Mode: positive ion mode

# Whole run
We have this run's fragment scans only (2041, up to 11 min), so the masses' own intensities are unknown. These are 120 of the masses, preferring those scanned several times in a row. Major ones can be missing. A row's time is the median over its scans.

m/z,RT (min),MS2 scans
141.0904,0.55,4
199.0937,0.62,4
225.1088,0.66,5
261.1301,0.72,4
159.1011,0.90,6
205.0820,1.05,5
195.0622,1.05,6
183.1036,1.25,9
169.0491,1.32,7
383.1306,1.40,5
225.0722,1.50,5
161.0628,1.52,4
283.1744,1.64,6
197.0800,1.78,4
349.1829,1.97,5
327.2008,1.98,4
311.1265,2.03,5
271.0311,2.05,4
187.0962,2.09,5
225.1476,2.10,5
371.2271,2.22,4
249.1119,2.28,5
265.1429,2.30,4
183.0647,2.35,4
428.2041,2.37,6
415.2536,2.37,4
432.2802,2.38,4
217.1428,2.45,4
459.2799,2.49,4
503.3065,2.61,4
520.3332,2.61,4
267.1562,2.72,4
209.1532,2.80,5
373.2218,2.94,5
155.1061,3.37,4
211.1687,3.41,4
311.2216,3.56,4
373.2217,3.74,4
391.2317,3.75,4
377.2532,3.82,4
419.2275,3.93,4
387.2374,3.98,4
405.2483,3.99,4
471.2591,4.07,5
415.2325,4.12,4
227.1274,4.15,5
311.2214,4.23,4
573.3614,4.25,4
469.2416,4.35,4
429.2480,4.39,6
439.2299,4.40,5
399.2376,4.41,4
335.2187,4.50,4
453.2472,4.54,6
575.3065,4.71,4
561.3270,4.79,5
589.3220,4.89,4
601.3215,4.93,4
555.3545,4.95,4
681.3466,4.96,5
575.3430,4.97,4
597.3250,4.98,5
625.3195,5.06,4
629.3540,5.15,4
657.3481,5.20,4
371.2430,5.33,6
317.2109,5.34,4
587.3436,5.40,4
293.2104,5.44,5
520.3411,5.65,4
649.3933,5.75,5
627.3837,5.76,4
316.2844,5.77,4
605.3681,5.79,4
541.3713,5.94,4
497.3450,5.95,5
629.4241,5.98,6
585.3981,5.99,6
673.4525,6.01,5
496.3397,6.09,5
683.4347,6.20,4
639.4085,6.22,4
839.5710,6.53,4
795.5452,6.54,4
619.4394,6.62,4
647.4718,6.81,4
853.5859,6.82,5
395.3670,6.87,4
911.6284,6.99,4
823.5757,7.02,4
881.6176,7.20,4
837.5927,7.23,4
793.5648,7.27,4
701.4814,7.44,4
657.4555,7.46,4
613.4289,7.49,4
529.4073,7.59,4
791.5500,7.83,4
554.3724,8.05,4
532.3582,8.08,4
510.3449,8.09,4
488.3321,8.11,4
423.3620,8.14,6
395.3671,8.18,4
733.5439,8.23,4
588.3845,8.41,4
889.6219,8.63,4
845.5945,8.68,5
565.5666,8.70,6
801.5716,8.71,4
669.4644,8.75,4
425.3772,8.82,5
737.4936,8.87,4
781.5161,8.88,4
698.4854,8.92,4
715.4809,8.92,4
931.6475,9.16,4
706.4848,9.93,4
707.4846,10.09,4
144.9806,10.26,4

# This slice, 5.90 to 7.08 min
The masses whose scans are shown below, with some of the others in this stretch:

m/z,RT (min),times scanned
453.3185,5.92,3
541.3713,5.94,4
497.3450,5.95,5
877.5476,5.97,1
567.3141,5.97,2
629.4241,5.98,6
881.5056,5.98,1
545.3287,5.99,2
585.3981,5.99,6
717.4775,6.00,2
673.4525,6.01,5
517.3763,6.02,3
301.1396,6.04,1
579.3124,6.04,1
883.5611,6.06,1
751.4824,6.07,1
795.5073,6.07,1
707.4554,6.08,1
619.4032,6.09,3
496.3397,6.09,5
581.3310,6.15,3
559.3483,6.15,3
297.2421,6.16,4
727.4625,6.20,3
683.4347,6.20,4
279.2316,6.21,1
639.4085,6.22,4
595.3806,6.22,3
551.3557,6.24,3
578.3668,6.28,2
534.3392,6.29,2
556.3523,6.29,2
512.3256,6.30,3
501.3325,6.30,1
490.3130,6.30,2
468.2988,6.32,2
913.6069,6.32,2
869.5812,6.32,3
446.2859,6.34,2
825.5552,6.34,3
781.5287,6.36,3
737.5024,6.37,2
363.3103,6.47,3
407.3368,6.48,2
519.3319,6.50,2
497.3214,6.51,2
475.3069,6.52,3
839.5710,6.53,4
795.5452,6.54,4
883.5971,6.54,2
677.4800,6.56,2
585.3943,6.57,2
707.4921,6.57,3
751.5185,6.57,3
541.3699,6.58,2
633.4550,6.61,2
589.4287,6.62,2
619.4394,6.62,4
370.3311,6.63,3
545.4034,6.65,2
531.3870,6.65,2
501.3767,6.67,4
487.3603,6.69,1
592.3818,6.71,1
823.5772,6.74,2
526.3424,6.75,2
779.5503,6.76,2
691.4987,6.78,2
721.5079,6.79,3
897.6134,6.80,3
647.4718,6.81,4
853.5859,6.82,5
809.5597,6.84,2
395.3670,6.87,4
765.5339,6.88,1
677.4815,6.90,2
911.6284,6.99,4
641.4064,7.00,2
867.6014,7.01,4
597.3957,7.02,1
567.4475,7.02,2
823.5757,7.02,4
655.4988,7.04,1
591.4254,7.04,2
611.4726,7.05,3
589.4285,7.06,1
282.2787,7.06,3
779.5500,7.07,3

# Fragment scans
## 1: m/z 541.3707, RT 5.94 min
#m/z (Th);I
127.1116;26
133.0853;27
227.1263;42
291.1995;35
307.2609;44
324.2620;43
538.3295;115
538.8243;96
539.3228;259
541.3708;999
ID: By mass alone: 133.0853 C6H13O3+, 127.1116 C8H15O+.

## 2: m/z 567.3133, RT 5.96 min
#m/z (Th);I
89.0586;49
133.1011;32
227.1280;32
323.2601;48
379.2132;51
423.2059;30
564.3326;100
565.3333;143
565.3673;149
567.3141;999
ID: The ion is C28H48NaO10+. Another ion of the same compound would help confirm this.

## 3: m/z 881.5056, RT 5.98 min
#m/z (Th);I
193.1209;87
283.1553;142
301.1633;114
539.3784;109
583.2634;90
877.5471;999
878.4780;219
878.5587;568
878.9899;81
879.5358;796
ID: No confident match or formula.

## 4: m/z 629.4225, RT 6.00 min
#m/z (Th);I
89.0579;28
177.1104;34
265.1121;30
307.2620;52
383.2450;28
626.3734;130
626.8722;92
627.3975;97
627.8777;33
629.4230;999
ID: Unknown.

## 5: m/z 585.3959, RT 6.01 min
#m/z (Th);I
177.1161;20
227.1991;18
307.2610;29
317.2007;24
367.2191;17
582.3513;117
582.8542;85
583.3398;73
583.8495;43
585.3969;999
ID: Unassigned.

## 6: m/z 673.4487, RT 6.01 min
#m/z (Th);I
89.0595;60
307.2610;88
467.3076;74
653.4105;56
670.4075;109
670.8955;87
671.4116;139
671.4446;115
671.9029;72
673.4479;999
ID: By mass alone: 89.0595 C4H9O2+. Commonly read as 89.0595 (polyethylene glycol unit), though other structures fit.

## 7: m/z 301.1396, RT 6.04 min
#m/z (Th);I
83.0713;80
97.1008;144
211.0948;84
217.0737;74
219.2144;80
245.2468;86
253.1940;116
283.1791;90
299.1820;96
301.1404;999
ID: Ion formula probably C16H22NaO4+. A better scan would help confirm this.

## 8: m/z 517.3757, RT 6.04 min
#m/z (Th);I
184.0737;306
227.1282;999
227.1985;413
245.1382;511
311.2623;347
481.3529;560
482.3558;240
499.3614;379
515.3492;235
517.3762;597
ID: Mass differences fit 2 H2O to 481.3529.

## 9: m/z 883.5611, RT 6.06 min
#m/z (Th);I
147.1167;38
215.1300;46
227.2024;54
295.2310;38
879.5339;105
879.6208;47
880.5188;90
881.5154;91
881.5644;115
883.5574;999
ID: Ion formula probably C42H84NaO17+. Another ion of the same compound would help confirm this.

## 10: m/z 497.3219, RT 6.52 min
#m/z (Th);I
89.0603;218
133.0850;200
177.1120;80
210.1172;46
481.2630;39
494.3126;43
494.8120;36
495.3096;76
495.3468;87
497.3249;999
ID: Unknown.

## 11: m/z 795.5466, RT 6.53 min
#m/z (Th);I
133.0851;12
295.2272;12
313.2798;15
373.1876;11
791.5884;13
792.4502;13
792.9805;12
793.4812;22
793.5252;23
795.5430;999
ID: Ion formula probably C39H80NaO14+. Another ion of the same compound would help confirm this.

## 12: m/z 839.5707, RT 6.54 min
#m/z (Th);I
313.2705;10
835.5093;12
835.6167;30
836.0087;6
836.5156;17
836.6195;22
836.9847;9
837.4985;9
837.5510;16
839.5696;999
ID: Ion formula probably C41H84NaO15+. Another ion of the same compound would help confirm this.

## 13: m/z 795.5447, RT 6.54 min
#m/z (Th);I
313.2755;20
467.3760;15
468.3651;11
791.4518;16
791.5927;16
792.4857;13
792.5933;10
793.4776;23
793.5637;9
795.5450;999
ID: Ion formula probably C39H80NaO14+. Another ion of the same compound would help confirm this.

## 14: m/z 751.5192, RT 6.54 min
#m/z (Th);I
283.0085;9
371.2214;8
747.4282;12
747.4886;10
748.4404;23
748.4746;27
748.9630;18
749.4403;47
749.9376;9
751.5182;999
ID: Ion formula probably C37H76NaO13+. Another ion of the same compound would help confirm this.

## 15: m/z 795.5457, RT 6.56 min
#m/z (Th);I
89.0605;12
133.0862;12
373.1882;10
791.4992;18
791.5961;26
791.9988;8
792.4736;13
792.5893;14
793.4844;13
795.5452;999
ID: Ion formula probably C39H80NaO14+. Another ion of the same compound would help confirm this.

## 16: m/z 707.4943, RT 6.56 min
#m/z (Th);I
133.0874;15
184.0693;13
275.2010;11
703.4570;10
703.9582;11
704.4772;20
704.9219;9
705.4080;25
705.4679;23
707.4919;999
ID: Ion formula probably C35H72NaO12+. Another ion of the same compound would help confirm this.

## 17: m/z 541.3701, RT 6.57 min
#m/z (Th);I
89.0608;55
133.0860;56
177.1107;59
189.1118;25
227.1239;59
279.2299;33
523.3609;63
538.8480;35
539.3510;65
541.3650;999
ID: By mass alone: 133.0860 C6H13O3+. Commonly read as 133.0860 (polyethylene glycol unit), though other structures fit.

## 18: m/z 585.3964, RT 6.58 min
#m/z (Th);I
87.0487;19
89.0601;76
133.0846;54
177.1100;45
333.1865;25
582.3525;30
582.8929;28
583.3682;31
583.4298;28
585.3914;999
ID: Ion formula probably C30H58NaO9+. The call may need more than this one scan.

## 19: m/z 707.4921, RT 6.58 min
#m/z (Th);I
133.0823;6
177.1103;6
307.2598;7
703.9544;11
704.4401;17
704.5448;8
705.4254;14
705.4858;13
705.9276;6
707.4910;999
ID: Ion formula probably C35H72NaO12+. Another ion of the same compound would help confirm this.

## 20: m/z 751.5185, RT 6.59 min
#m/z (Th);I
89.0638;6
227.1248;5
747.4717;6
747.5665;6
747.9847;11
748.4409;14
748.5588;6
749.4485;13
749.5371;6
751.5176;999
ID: Ion formula probably C37H76NaO13+. Another ion of the same compound would help confirm this.

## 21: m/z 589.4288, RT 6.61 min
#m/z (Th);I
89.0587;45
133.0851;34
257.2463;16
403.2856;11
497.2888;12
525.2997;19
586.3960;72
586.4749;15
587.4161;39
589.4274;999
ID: Ion formula probably C30H62NaO9+. A better scan would help confirm this.

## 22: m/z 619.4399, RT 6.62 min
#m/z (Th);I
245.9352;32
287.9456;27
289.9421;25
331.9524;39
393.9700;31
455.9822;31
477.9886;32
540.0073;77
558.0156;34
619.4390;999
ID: The ion is C31H64NaO10+. Another ion of the same compound would help confirm this.

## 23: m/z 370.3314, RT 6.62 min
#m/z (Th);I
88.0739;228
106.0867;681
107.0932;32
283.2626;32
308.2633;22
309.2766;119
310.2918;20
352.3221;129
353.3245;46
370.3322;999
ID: The ion is C22H44NO3+. A better scan would help confirm this.
Peaks:
  106.0867 = C4H12NO2+
  283.2626 = C18H35O2+ loss of C4H9NO
  309.2766 = C20H37O2+ loss of C2H7NO
  370.3322 = precursor

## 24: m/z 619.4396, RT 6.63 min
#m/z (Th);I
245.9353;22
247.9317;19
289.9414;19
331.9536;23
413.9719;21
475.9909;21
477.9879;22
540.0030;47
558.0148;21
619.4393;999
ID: The ion is C31H64NaO10+. Another ion of the same compound would help confirm this.

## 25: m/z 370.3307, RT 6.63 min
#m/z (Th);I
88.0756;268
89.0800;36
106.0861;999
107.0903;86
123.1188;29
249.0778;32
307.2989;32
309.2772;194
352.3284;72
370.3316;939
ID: The ion is C22H44NO3+. A better scan would help confirm this.
Peaks:
  88.0756 = C4H10NO+
  106.0861 = C4H12NO2+
  309.2772 = C20H37O2+ loss of C2H7NO
  370.3316 = precursor

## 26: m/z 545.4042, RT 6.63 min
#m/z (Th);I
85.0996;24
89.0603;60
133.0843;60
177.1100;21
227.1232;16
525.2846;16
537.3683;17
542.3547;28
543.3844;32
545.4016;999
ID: Ion formula probably C30H57O8+. A better scan would help confirm this.

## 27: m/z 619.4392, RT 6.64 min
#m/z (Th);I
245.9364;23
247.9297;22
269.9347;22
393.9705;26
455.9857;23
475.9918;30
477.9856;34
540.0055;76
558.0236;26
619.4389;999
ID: The ion is C31H64NaO10+. Another ion of the same compound would help confirm this.

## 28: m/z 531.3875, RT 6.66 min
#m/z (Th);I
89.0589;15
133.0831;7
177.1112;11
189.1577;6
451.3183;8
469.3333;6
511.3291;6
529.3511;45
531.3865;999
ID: The ion is C27H56NaO8+. Another ion of the same compound would help confirm this.

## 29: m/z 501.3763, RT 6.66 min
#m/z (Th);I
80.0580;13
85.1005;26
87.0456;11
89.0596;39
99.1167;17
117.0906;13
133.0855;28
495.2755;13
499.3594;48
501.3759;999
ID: Ion formula probably C26H54NaO7+. A better scan would help confirm this.

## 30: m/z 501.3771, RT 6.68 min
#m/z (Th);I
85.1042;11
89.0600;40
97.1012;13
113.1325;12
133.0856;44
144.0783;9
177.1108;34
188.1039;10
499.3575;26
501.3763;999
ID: Ion formula probably C26H54NaO7+. A better scan would help confirm this.

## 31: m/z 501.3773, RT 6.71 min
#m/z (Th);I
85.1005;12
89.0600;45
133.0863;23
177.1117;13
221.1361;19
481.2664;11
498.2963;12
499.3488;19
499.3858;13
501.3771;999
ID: By mass alone: 89.0600 C4H9O2+, 85.1005 C6H13+. Commonly read as 89.0600 (polyethylene glycol unit), though other structures fit.

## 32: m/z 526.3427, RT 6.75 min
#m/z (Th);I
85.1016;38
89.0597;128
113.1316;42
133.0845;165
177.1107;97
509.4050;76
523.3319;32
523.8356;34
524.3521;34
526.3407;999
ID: By mass alone: 113.1316 C8H17+, 89.0597 C4H9O2+. Commonly read as 89.0597 (polyethylene glycol unit), though other structures fit.

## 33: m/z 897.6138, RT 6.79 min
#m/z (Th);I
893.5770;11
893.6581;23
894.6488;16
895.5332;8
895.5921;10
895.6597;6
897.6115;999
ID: Ion formula probably C44H90NaO16+. Another ion of the same compound would help confirm this.

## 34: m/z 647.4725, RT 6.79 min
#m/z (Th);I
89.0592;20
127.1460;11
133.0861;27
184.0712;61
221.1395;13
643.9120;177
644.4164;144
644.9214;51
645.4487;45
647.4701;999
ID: By mass alone: 133.0861 C6H13O3+, 89.0592 C4H9O2+. Commonly read as 133.0861 (polyethylene glycol unit), though other structures fit.

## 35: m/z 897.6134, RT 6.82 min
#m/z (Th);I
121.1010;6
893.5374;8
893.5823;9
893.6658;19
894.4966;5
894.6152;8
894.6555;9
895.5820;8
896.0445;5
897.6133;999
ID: Ion formula probably C44H90NaO16+. Another ion of the same compound would help confirm this.

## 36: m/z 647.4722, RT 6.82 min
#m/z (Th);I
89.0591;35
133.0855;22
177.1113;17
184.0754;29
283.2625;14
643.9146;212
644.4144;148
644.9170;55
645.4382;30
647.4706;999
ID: By mass alone: 133.0855 C6H13O3+, 89.0591 C4H9O2+. Commonly read as 89.0591 (polyethylene glycol unit), though other structures fit.

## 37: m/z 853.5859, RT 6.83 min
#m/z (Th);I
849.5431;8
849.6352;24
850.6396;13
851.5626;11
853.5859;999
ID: Ion formula probably C42H86NaO15+. Another ion of the same compound would help confirm this.

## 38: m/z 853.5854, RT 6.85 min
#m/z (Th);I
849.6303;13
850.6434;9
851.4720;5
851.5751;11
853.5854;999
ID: Ion formula probably C42H86NaO15+. Another ion of the same compound would help confirm this.

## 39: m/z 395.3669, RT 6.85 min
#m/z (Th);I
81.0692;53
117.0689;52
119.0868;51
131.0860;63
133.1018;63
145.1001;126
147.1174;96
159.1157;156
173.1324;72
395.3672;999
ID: The ion is C29H47+. A better scan would help confirm this.

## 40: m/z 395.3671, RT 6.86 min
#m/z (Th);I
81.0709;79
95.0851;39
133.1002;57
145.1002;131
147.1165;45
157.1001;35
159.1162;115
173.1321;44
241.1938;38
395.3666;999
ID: Ion formula probably C29H47+. Class: Steroids and steroid derivatives.
Peaks:
  95.0851 = C7H11+
  133.1002 = C10H13+
  145.1002 = C11H13+
  147.1165 = C11H15+
  157.1001 = C12H13+
  159.1162 = C12H15+
  173.1321 = C13H17+
  241.1938 = C18H25+ loss of C11H22
  395.3666 = precursor
Structure candidates, most likely first:
  Ikshusterol, CCC(CCC(C)C1CCC2C3C(O)C=C4CC(O)CCC4(C)C3CCC12C)C(C)C as [M+H-2H2O]+: 0.19
  Stigmast-4-ene-3,6-diol, CCC(CCC(C)C1CCC2C3CC(O)C4=CC(O)CCC4(C)C3CCC12C)C(C)C as [M+H-2H2O]+: 0.04
  CCC(CCC(C)C1CCC2C3C=CC4=CC=CCC4(C)C3CCC12C)C(C)C as [M+H]+: 0.04
  none of these: 0.73

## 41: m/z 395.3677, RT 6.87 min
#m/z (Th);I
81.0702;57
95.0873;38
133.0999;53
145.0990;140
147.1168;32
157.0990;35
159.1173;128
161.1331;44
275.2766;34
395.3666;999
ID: Ion formula probably C29H47+.

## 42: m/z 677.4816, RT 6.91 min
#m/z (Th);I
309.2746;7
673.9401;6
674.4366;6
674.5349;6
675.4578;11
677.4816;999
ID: Ion formula probably C34H70NaO11+. Another ion of the same compound would help confirm this.

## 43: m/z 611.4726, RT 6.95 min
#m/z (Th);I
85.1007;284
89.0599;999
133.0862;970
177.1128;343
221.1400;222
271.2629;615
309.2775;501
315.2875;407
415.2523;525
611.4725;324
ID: C32H67O10+; most likely C32H66O10 as [M+H]+. No structure assigned.
Peaks:
  85.1007 = C6H13+
  89.0599 = C4H9O2+
  133.0862 = C6H13O3+
  271.2629 = C17H35O2+
  309.2775 = C20H37O2+
  315.2875 = C19H39O3+
  415.2523 = C18H39O10+ loss of C14H28
  611.4725 = precursor
Structure candidates for C32H66O10 [M+H]+, most likely first:
  CCCCCCCCCCCCCCOCCOCCOCCOCCOCCOCCOCCOCCOCCO: 0.21
  none of these: 0.79

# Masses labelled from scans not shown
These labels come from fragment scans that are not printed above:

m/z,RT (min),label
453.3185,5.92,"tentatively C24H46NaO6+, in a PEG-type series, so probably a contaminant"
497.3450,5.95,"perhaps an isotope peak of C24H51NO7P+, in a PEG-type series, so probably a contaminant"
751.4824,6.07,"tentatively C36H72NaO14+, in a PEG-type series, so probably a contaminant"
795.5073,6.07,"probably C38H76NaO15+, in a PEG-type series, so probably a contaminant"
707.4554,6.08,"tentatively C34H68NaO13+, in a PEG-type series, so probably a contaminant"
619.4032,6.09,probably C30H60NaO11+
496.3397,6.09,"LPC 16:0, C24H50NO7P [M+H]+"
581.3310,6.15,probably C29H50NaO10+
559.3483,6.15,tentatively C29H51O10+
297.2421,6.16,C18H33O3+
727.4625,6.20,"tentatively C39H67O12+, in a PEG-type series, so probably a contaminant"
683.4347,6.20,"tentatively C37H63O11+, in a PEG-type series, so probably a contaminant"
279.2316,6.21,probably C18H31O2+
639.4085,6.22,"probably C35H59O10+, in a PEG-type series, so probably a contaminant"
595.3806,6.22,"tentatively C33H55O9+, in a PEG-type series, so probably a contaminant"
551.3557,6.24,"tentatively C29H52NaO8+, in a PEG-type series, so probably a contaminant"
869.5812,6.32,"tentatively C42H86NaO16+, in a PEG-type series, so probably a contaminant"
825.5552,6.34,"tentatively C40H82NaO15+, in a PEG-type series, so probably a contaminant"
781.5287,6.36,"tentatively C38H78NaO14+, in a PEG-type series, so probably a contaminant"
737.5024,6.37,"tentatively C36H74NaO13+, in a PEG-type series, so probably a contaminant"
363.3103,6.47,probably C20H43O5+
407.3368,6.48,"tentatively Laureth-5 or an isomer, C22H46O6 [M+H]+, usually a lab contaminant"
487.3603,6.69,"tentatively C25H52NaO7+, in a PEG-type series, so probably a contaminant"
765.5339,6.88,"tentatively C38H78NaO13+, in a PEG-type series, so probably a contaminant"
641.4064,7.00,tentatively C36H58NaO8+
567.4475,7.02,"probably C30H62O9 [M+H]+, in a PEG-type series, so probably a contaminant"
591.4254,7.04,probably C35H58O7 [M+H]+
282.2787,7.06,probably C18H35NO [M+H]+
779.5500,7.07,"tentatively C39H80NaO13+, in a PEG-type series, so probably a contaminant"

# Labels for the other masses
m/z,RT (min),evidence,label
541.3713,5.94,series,"probably a PEG-type polymer or detergent, in a series 44.026 Da apart in neutral mass"
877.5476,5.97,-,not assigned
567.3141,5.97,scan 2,probably C28H48NaO10+
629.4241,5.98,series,"probably a PEG-type polymer or detergent, in a series 44.026 Da apart in neutral mass"
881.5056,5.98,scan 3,not assigned
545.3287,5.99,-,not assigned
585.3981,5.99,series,"probably a PEG-type polymer or detergent, in a series 44.026 Da apart in neutral mass"
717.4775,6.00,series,"probably a PEG-type polymer or detergent, in a series 44.026 Da apart in neutral mass"
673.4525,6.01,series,"probably a PEG-type polymer or detergent, in a series 44.026 Da apart in neutral mass"
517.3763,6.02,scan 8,not assigned
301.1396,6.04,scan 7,tentatively C16H22NaO4+
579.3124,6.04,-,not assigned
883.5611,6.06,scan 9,"tentatively C42H84NaO17+, in a PEG-type series, so probably a contaminant"
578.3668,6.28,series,"probably a PEG-type polymer or detergent, in a series 44.026 Da apart in neutral mass"
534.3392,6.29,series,"probably a PEG-type polymer or detergent, in a series 44.026 Da apart in neutral mass"
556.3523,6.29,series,"probably a PEG-type polymer or detergent, in a series 44.026 Da apart in neutral mass"
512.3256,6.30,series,"probably a PEG-type polymer or detergent, in a series 44.026 Da apart in neutral mass"
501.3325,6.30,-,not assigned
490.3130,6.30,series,"probably a PEG-type polymer or detergent, in a series 44.026 Da apart in neutral mass"
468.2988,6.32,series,"probably a PEG-type polymer or detergent, in a series 44.026 Da apart in neutral mass"
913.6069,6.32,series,"probably a PEG-type polymer or detergent, in a series 44.026 Da apart in neutral mass"
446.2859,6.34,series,"probably a PEG-type polymer or detergent, in a series 44.026 Da apart in neutral mass"
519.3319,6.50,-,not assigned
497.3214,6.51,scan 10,not assigned
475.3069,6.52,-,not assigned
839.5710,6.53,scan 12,"tentatively C41H84NaO15+, in a PEG-type series, so probably a contaminant"
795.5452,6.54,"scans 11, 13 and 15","tentatively C39H80NaO14+, in a PEG-type series, so probably a contaminant"
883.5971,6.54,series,"probably a PEG-type polymer or detergent, in a series 44.026 Da apart in neutral mass"
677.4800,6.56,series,"probably a PEG-type polymer or detergent, in a series 44.026 Da apart in neutral mass"
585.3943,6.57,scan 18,tentatively C30H58NaO9+
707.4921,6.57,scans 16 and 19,"tentatively C35H72NaO12+, in a PEG-type series, so probably a contaminant"
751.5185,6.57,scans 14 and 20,"tentatively C37H76NaO13+, in a PEG-type series, so probably a contaminant"
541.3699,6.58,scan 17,not assigned
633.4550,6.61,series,"probably a PEG-type polymer or detergent, in a series 44.026 Da apart in neutral mass"
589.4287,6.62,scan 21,"tentatively C30H62NaO9+, in a PEG-type series, so probably a contaminant"
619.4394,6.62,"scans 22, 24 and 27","probably C31H64NaO10+, in a PEG-type series, so probably a contaminant"
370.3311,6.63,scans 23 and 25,probably C22H44NO3+
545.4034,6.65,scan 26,"tentatively C30H57O8+, in a PEG-type series, so probably a contaminant"
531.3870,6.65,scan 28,"probably C27H56NaO8+, in a PEG-type series, so probably a contaminant"
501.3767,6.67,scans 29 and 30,"tentatively C26H54NaO7+, in a PEG-type series, so probably a contaminant"
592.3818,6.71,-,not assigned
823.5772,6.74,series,"probably a PEG-type polymer or detergent, in a series 44.026 Da apart in neutral mass"
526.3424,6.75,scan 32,not assigned
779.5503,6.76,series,"probably a PEG-type polymer or detergent, in a series 44.026 Da apart in neutral mass"
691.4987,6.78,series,"probably a PEG-type polymer or detergent, in a series 44.026 Da apart in neutral mass"
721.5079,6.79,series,"probably a PEG-type polymer or detergent, in a series 44.026 Da apart in neutral mass"
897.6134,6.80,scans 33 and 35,"tentatively C44H90NaO16+, in a PEG-type series, so probably a contaminant"
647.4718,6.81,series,"probably a PEG-type polymer or detergent, in a series 44.026 Da apart in neutral mass"
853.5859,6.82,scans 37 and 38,"tentatively C42H86NaO15+, in a PEG-type series, so probably a contaminant"
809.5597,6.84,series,"probably a PEG-type polymer or detergent, in a series 44.026 Da apart in neutral mass"
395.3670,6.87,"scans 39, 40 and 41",probably C29H47+
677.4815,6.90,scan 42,"tentatively C34H70NaO11+, in a PEG-type series, so probably a contaminant"
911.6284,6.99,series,"probably a PEG-type polymer or detergent, in a series 44.026 Da apart in neutral mass"
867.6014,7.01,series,"probably a PEG-type polymer or detergent, in a series 44.026 Da apart in neutral mass"
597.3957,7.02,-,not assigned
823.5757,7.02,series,"probably a PEG-type polymer or detergent, in a series 44.026 Da apart in neutral mass"
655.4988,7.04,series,"probably a PEG-type polymer or detergent, in a series 44.026 Da apart in neutral mass"
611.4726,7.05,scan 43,"probably C32H66O10 [M+H]+, in a PEG-type series, so probably a contaminant"
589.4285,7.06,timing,"probably [M+Na]+ of the molecule that gives 567.4475 (C30H62O9), in a PEG-type series, so probably a contaminant"

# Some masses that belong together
- At 7.02 min, 2 masses probably come from one molecule, C30H62O9, in a PEG-type series, so probably a contaminant: 567.4475 [M+H]+ and 589.4285 [M+Na]+.